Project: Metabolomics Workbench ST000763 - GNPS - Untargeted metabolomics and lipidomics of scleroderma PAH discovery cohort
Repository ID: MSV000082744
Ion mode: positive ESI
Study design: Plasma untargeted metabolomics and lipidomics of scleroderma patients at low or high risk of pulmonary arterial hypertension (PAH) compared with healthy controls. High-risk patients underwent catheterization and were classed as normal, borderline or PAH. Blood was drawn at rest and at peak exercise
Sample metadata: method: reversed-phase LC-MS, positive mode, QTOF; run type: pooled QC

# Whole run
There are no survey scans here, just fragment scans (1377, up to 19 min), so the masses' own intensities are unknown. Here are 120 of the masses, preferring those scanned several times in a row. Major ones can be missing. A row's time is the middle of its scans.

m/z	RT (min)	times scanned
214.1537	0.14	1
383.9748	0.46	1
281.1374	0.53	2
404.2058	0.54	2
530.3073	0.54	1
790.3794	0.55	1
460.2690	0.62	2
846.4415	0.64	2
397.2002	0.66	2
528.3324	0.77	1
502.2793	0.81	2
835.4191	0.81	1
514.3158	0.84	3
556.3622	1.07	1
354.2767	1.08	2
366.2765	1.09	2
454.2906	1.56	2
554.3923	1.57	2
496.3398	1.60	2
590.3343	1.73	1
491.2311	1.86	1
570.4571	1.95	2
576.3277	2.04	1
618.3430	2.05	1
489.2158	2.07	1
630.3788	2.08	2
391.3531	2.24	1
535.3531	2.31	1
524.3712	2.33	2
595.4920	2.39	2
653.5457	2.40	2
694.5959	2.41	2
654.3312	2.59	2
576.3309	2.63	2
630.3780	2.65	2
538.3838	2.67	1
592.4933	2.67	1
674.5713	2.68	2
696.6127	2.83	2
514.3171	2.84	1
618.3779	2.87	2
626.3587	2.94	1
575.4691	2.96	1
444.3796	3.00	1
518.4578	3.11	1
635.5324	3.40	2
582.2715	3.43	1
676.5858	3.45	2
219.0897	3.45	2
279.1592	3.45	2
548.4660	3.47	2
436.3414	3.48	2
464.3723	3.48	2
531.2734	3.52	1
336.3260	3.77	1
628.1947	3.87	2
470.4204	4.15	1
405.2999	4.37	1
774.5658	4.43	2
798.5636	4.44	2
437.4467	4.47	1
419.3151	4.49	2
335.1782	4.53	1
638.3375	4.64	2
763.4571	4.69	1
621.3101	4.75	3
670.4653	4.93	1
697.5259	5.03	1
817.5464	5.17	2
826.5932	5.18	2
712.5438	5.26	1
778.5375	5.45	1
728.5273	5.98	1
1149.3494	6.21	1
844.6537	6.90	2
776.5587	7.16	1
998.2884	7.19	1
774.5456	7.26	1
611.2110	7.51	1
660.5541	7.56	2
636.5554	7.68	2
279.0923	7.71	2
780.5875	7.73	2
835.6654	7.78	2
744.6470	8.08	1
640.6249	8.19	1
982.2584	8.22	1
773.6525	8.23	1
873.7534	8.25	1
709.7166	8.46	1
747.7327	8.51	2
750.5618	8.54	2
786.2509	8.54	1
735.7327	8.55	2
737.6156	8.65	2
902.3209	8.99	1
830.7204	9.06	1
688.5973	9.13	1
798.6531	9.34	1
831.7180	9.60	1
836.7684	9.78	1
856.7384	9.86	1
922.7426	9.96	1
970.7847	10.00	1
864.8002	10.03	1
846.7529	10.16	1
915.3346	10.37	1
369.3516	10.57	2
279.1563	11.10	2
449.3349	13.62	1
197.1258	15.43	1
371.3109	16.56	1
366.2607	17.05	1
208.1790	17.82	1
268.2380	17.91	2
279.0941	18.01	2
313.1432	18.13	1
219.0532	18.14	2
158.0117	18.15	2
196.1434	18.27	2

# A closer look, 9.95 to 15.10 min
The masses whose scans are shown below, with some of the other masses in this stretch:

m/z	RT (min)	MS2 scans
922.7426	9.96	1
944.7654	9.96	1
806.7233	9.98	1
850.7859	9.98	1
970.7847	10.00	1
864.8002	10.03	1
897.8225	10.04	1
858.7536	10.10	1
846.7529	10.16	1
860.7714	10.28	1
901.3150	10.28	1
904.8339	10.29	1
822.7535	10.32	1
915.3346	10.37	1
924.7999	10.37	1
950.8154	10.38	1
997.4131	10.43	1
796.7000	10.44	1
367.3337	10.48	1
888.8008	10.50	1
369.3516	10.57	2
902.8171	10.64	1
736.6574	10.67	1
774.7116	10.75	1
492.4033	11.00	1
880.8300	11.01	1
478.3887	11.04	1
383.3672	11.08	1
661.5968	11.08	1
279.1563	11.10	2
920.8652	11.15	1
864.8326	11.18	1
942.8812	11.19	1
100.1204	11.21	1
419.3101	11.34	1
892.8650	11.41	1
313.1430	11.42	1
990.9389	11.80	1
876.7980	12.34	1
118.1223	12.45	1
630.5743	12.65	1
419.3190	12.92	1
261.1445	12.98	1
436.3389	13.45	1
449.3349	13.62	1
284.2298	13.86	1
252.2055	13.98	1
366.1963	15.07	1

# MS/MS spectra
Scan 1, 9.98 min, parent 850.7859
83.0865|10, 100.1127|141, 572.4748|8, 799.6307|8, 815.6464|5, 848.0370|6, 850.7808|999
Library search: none. Formula: undetermined. By mass alone: 100.1127 C6H14N+, 83.0865 C6H11+.

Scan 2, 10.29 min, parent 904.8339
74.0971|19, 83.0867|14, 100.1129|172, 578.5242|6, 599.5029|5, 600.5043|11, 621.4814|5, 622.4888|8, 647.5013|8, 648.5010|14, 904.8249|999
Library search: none. Formula: undetermined. By mass alone: 100.1129 C6H14N+, 74.0971 C4H12N+.

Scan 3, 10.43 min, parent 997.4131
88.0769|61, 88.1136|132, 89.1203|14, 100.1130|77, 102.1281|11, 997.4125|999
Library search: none. Formula: undetermined. By mass alone: 102.1281 C6H16N+, 100.1130 C6H14N+.

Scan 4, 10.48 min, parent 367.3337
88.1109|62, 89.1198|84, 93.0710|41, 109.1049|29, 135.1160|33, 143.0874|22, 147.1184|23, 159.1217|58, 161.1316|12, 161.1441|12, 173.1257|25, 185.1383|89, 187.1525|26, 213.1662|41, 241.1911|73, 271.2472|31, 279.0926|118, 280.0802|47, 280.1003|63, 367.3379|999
Ion formula probably C27H43+. A better scan would help confirm this.

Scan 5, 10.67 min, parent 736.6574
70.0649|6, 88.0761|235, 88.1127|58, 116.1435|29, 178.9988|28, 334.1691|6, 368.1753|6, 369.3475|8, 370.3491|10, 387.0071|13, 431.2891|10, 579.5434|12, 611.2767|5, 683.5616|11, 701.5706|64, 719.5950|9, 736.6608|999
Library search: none. Formula: undetermined. By mass alone: 116.1435 C7H18N+, 88.1127 C5H14N+, 88.0761 C4H10NO+.

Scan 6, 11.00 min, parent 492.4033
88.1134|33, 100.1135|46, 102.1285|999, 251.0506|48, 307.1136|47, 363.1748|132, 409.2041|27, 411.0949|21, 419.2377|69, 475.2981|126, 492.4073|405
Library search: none. Tentative formulas, best first: C30H54NO4+, score 0.26. By mass alone: 102.1285 C6H16N+.

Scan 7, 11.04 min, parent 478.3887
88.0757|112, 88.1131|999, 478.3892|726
Ion formula probably C29H52NO4+.
Peak assignments:
  478.3892 C29H52NO4+ (precursor)
  88.1131 C5H14N+
  88.0757 C4H10NO+

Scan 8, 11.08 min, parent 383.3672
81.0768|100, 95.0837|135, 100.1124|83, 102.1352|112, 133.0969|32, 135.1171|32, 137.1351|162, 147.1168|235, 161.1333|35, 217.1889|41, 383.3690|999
Ion formula probably C28H47+.

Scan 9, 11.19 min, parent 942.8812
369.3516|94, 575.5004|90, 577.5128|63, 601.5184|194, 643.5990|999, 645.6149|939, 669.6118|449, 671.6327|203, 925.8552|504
Ion formula probably C61H114NO5+. What was isolated is the M+2 isotope of that ion.

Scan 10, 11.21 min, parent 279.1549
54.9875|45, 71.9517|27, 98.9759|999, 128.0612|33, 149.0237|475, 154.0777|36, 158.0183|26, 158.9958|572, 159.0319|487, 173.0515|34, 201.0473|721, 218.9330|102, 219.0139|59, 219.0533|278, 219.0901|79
Likely calcium adduct ion: CaC10H27N2O4+.

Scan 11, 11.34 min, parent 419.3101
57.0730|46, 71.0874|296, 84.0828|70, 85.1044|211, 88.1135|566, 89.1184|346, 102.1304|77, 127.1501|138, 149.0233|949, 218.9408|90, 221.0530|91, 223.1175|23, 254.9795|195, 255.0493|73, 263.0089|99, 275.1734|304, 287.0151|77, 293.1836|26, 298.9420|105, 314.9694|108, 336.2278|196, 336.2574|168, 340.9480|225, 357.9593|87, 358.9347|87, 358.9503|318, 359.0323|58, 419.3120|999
Ion formula probably C24H44NaO4+. A better scan would help confirm this.

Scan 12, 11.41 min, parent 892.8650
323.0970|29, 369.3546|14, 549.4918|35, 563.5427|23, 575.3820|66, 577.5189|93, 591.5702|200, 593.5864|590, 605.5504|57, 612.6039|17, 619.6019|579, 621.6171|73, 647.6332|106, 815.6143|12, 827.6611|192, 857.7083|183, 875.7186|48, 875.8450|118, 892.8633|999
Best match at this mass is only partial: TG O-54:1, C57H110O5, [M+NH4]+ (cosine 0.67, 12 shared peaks). Formula: undetermined.

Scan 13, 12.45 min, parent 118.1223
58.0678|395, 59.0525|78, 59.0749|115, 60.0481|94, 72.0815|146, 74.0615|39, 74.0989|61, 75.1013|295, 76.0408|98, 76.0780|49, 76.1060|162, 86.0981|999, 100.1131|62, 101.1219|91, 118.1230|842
Ion formula probably C6H16NO+. This spectrum alone may not be enough to confirm it.

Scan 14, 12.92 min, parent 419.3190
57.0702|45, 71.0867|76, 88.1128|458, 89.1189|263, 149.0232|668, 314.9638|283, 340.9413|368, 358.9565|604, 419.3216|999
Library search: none. Formula: undetermined. By mass alone: 88.1128 C5H14N+, 57.0702 C4H9+.

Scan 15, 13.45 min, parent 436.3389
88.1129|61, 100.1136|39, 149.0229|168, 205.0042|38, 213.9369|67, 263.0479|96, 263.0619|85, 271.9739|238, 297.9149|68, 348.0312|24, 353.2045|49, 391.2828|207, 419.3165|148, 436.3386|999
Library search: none. Formula: undetermined. Mass differences fit C2H7N to 391.2828. By mass alone: 88.1129 C5H14N+.

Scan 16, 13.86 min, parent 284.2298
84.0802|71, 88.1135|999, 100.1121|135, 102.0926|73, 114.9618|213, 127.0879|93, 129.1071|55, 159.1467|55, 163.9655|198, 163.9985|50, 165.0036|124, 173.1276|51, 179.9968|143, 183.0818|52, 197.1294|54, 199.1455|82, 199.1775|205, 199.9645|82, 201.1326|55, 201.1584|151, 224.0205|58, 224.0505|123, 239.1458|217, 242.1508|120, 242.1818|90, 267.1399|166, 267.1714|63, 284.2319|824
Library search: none. Formula: undetermined. By mass alone: 100.1121 C6H14N+, 84.0802 C5H10N+.

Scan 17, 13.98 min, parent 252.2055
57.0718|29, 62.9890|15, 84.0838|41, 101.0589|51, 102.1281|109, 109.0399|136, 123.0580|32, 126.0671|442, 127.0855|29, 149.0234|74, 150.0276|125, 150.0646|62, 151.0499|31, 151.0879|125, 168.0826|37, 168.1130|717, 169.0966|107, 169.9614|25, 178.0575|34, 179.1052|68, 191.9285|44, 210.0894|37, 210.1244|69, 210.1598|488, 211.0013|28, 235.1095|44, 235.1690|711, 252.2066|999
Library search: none. Tentative formulas, best first: C14H26N3O+, score 0.08. Mass differences fit C3H6 to 210.1598. By mass alone: 168.1130 C8H14N3O+, 109.0399 C5H5N2O+, 102.1281 C6H16N+.

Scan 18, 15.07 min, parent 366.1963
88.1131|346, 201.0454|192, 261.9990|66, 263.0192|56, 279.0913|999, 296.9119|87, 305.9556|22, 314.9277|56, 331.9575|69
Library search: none. Tentative formulas, best first: C25H24N3+, score 0.58. Assuming C25H24N3+: peaks explained: 279.0913 C20H11N2+, 88.1131 C5H14N+.

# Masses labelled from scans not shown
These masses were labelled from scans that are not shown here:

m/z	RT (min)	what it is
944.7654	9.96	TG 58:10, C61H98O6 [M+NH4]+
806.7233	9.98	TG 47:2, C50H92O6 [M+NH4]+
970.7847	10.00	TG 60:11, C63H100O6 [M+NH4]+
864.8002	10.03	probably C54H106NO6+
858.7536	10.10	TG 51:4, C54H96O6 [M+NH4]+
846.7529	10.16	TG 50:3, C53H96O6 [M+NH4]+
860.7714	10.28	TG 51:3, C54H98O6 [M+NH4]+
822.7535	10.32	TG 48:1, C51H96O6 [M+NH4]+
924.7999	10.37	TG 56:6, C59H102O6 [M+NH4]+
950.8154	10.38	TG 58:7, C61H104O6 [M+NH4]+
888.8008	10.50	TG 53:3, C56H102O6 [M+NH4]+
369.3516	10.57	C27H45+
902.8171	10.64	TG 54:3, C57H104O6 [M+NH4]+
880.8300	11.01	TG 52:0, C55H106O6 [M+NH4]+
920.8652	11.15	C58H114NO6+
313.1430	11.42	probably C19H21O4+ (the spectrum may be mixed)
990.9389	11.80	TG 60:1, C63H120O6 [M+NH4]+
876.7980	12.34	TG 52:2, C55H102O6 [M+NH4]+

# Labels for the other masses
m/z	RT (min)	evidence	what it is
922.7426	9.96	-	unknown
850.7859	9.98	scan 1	unknown
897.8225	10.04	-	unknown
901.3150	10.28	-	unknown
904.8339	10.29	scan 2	unknown
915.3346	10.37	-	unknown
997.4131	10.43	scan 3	unknown
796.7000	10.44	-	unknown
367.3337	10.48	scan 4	tentatively C27H43+
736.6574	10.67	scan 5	unknown
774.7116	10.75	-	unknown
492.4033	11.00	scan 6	unknown
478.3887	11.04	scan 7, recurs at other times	tentatively C29H52NO4+ (perhaps background, or a peak's tail)
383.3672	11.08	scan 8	tentatively C28H47+
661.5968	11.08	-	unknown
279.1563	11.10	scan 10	probably a calcium adduct ion
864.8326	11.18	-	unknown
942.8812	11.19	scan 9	perhaps an isotope peak of C61H114NO5+
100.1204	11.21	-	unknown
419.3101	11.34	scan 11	tentatively C24H44NaO4+
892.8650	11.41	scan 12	unknown
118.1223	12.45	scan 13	tentatively C6H16NO+
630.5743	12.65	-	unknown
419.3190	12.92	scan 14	unknown
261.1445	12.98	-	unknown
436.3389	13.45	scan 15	unknown
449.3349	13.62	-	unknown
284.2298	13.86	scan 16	unknown
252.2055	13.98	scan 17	unknown
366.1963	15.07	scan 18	unknown